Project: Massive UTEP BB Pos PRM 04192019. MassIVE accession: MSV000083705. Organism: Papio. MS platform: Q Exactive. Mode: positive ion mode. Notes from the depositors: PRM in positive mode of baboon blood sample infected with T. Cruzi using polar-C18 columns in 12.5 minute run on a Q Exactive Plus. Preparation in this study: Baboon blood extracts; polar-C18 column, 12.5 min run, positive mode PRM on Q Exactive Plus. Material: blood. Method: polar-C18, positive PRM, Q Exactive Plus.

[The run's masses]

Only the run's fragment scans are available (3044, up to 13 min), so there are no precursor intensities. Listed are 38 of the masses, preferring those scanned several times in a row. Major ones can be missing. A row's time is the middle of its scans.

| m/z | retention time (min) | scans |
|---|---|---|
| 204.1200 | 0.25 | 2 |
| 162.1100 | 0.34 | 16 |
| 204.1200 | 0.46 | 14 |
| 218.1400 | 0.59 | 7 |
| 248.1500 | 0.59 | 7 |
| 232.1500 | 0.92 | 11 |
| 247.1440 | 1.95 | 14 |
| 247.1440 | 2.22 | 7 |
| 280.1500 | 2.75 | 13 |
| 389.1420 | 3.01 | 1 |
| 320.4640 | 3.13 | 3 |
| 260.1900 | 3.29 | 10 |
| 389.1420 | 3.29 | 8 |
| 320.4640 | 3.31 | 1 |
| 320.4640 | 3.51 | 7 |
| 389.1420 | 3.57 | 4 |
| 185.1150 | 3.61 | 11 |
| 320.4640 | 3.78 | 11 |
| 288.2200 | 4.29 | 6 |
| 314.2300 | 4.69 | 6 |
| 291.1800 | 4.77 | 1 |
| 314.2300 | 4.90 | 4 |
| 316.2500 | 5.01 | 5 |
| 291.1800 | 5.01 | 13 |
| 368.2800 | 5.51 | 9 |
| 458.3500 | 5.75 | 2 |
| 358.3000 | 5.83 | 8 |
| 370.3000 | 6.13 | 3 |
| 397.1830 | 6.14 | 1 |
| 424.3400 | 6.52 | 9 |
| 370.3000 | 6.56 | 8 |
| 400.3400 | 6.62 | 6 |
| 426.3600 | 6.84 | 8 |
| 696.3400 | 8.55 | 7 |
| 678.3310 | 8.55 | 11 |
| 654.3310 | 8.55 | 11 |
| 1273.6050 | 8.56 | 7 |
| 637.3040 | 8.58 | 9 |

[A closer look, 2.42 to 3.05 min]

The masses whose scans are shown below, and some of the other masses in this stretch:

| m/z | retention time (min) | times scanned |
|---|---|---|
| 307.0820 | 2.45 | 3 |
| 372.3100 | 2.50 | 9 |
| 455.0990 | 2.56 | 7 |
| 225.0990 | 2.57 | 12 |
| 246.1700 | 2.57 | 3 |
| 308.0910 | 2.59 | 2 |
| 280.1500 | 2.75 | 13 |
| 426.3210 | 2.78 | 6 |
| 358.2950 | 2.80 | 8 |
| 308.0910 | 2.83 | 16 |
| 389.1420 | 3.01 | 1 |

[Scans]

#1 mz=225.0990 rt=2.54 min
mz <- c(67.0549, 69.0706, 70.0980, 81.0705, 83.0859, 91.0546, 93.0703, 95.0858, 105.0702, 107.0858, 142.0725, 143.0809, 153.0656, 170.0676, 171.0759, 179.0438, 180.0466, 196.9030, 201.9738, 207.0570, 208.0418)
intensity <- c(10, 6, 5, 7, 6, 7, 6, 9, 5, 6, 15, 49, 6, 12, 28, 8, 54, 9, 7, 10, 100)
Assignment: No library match. No formula scored well. Low-mass fragments fit 107.0858 C8H11+, 105.0702 C8H9+, 95.0858 C7H11+, 93.0703 C7H9+, 91.0546 C7H7+, 83.0859 C6H11+, 81.0705 C6H9+, 69.0706 C5H9+, 67.0549 C5H7+.

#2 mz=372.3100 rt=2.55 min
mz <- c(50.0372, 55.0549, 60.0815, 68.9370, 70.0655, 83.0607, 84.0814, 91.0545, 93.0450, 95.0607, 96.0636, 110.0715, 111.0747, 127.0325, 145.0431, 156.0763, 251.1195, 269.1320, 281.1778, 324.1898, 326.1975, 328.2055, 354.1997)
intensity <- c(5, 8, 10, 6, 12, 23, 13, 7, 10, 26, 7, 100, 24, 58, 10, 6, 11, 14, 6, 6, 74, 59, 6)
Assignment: Composition C21H42NO4+; not identified further. This scan alone may not settle the call.

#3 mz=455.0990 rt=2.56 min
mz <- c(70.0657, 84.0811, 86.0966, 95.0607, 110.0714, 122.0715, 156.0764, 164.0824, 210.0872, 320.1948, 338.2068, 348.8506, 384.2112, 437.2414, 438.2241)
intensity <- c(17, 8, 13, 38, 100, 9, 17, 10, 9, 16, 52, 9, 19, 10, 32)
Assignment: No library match. No formula scored well. Low-mass fragments fit 95.0607 C5H7N2+, 86.0966 C5H12N+, 84.0811 C5H10N+, 70.0657 C4H8N+. Possible markers: 70.0657 (proline immonium).

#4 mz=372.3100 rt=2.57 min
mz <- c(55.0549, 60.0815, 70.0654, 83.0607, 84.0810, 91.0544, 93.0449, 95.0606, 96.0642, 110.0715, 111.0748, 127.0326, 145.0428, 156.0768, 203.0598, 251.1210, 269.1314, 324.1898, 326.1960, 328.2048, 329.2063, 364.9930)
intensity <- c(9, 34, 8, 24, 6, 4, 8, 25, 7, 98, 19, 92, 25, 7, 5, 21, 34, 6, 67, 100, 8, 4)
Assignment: Composition C21H42NO4+; not identified further. This scan alone may not settle the call. Much of the strong signal is not assigned to this ion.

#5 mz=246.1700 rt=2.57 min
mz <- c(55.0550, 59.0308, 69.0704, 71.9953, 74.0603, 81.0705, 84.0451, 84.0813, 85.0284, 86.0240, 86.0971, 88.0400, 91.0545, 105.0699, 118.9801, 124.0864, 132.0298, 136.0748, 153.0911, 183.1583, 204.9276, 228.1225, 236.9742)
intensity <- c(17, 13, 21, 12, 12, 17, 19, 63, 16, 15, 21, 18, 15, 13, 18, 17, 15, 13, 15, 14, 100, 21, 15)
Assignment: Tentative composition C12H24NO4+. This scan alone may not settle the call. (p = 0.85).
Peak assignments:
153.0911 C9H13O2+
132.0298 C4H6NO4+
105.0699 C8H9+
91.0545 C7H7+
88.0400 C3H6NO2+
86.0971 C5H12N+
86.0240 C3H4NO2+
85.0284 C4H5O2+
84.0813 C5H10N+
84.0451 C4H6NO+
81.0705 C6H9+
74.0603 C3H8NO+
69.0704 C5H9+
55.0550 C4H7+

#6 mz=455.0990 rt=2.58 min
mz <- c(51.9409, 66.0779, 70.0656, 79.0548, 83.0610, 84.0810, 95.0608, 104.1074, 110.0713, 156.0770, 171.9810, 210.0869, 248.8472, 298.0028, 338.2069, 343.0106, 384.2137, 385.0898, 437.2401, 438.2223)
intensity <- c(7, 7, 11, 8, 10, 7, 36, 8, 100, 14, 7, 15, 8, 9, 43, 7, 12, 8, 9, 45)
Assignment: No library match. No formula scored well. Low-mass fragments fit 104.1074 C5H14NO+, 95.0608 C5H7N2+, 84.0810 C5H10N+, 83.0610 C4H7N2+, 79.0548 C6H7+, 70.0656 C4H8N+.

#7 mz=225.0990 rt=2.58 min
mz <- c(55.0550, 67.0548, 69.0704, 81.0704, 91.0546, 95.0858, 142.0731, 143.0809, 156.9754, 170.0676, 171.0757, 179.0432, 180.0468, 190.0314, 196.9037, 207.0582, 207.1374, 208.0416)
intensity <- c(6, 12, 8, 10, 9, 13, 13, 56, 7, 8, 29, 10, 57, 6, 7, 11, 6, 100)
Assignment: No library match. No formula scored well. Low-mass fragments fit 95.0858 C7H11+, 91.0546 C7H7+, 81.0704 C6H9+, 69.0704 C5H9+, 67.0548 C5H7+, 55.0550 C4H7+.

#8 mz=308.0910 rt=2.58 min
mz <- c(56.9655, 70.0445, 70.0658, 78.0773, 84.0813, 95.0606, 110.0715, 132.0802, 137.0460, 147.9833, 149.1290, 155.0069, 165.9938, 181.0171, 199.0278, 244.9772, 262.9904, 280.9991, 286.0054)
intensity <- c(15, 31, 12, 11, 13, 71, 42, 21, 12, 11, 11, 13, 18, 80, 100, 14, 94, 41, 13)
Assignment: Likely metal adduct ion. (p = 0.62)

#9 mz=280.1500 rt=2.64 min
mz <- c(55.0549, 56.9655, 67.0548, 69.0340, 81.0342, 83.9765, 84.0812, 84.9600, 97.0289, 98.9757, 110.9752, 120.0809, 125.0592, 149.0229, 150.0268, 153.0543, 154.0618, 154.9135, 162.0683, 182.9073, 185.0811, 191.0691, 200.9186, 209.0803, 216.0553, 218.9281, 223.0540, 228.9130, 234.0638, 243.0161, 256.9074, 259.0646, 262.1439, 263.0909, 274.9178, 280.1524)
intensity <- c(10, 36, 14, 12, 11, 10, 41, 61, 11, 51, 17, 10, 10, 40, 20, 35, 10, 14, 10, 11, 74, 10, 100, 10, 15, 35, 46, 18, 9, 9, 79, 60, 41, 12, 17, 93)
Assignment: Likely inorganic or metal-containing ion. This scan alone may not settle the call. (p = 0.78)

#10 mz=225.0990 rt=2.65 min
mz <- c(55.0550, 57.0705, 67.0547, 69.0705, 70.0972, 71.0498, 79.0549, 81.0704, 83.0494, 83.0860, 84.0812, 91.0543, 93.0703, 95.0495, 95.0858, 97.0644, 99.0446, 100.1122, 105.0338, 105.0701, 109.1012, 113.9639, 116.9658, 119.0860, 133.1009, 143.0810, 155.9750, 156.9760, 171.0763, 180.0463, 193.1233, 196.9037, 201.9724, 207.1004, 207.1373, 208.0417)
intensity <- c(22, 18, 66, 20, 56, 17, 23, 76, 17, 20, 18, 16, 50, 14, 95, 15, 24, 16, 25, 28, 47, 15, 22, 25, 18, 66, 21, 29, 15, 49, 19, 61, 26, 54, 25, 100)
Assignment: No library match. No formula scored well. Losses from the precursor: C2H8NO4P to 84.0812. Low-mass fragments fit 119.0860 C9H11+, 105.0701 C8H9+, 100.1122 C6H14N+, 95.0858 C7H11+, 93.0703 C7H9+, 91.0543 C7H7+, 84.0812 C5H10N+, 83.0860 C6H11+, 81.0704 C6H9+, 79.0549 C6H7+, 69.0705 C5H9+, 67.0547 C5H7+, 57.0705 C4H9+, 55.0550 C4H7+. Possible markers: 91.0543 (benzyl or tropylium), 84.0812 (lysine or pipecolate immonium).

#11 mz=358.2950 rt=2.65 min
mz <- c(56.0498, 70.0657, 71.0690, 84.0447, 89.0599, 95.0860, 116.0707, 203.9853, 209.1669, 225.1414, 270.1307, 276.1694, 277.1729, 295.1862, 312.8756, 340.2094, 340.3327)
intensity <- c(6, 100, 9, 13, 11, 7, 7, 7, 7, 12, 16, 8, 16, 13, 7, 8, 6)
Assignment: Tentative composition C20H40NO4+. (p = 0.81).
Peak assignments:
116.0707 C5H10NO2+
95.0860 C7H11+
84.0447 C4H6NO+
70.0657 C4H8N+
56.0498 C3H6N+

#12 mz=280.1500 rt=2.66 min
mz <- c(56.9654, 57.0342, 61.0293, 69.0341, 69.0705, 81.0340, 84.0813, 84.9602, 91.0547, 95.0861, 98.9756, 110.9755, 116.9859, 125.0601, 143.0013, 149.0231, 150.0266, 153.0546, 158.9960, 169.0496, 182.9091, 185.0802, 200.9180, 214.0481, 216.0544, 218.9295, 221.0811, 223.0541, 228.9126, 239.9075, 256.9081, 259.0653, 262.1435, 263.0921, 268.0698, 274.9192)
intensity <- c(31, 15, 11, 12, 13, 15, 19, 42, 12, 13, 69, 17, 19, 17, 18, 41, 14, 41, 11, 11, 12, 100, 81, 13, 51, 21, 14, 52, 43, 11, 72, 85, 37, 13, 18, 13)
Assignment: Likely inorganic or metal-containing ion. This scan alone may not settle the call. (p = 0.78)

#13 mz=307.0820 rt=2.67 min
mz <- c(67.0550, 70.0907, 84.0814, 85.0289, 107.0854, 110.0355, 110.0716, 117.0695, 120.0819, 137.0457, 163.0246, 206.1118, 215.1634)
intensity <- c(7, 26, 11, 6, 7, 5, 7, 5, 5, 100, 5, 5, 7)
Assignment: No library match. Formula candidates: C16H11N4O3+ 0.24. Low-mass fragments fit 85.0289 C4H5O2+, 84.0814 C5H10N+, 67.0550 C5H7+.

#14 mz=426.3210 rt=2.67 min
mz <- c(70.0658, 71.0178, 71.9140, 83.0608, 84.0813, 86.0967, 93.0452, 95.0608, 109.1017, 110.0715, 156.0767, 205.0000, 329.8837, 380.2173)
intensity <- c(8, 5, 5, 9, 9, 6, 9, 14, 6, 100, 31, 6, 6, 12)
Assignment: Tentatively cholic acid, CC(CCC(=O)O)C1CCC2C3C(O)CC4CC(O)CCC4(C)C3CC(O)C12C (C24H40O5, [M+NH4]+). This scan alone may not settle the call. (p = 0.61).
Peak assignments:
109.1017 C8H13+
Candidates for C24H40O5 [M+NH4]+, with the chance of each:
61% cholic acid, CC(CCC(=O)O)C1CCC2C3C(O)CC4CC(O)CCC4(C)C3CC(O)C12C
39% something else

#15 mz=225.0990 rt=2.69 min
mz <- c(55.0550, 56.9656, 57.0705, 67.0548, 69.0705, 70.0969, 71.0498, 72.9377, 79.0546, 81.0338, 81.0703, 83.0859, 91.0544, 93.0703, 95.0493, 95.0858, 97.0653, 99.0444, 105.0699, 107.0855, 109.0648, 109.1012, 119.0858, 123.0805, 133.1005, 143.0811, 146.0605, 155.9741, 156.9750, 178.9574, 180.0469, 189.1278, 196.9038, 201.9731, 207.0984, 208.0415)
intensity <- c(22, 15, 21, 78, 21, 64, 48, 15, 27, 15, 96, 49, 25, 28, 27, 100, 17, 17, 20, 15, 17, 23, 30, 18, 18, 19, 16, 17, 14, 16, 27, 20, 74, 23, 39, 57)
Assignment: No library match. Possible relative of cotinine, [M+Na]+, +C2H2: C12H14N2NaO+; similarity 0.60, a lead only. Formula candidates: C9H13N4O3+ 0.10. Low-mass fragments fit 119.0858 C9H11+, 109.1012 C8H13+, 95.0858 C7H11+, 93.0703 C7H9+, 91.0544 C7H7+, 83.0859 C6H11+, 81.0703 C6H9+, 79.0546 C6H7+, 69.0705 C5H9+, 67.0548 C5H7+, 57.0705 C4H9+, 55.0550 C4H7+. Possible markers: 91.0544 (benzyl or tropylium).

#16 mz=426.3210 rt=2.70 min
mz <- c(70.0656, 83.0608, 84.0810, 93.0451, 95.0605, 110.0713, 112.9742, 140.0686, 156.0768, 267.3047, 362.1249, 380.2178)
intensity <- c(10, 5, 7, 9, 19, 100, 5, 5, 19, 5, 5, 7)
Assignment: Tentative composition C24H44NO5+. This scan alone may not settle the call.

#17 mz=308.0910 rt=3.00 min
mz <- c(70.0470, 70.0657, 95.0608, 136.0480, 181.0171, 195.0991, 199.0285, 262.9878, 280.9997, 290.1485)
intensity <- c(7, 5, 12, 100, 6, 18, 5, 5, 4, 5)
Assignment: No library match. Formula candidates: C10H18N3O6S+ 0.11. Low-mass fragments fit 95.0608 C5H7N2+.

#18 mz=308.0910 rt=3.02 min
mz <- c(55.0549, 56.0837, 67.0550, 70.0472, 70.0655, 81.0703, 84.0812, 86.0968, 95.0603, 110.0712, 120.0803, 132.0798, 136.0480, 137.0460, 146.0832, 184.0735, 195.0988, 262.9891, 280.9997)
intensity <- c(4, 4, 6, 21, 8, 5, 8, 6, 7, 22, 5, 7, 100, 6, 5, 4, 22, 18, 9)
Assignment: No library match. Formula candidates: C10H18N3O6S+ 0.08. Low-mass fragments fit 86.0968 C5H12N+, 84.0812 C5H10N+, 81.0703 C6H9+, 70.0655 C4H8N+, 67.0550 C5H7+.

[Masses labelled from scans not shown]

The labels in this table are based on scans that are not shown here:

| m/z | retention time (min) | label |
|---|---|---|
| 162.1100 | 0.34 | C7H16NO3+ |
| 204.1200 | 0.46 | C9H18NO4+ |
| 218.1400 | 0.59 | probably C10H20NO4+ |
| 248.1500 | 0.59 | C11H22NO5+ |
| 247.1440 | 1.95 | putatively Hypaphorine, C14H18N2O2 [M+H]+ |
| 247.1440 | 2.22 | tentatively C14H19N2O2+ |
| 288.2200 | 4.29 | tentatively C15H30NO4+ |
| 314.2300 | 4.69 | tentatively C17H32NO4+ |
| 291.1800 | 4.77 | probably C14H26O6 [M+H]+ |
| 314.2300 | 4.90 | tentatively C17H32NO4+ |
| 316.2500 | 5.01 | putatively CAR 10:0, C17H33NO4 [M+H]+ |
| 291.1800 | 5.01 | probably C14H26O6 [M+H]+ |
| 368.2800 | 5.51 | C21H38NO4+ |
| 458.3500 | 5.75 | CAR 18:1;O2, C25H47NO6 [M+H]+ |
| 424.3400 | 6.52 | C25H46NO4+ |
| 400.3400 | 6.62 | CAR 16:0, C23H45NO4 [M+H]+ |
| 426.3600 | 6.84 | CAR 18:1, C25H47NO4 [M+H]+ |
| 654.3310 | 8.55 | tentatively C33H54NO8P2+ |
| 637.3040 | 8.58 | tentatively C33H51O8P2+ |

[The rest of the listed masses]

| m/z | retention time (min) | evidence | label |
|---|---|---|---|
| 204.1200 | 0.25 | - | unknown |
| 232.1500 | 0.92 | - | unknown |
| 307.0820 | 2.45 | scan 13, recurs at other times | unknown (perhaps background, or a peak's tail) |
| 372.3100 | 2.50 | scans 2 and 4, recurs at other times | probably C21H42NO4+ (perhaps background, or a peak's tail) |
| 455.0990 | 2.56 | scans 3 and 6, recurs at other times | unknown (perhaps background, or a peak's tail) |
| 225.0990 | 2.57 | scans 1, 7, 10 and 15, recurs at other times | unknown (perhaps background, or a peak's tail) |
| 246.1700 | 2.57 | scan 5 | tentatively C12H24NO4+ |
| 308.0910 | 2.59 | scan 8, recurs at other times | probably a metal adduct ion (perhaps background, or a peak's tail) |
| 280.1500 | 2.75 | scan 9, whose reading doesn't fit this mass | unknown |
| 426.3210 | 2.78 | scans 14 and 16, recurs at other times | tentatively cholic acid, C24H40O5 [M+NH4]+ (perhaps background, or a peak's tail) |
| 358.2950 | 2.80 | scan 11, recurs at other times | tentatively C20H40NO4+ (perhaps background, or a peak's tail) |
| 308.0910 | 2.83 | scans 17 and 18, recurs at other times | unknown (perhaps background, or a peak's tail) |
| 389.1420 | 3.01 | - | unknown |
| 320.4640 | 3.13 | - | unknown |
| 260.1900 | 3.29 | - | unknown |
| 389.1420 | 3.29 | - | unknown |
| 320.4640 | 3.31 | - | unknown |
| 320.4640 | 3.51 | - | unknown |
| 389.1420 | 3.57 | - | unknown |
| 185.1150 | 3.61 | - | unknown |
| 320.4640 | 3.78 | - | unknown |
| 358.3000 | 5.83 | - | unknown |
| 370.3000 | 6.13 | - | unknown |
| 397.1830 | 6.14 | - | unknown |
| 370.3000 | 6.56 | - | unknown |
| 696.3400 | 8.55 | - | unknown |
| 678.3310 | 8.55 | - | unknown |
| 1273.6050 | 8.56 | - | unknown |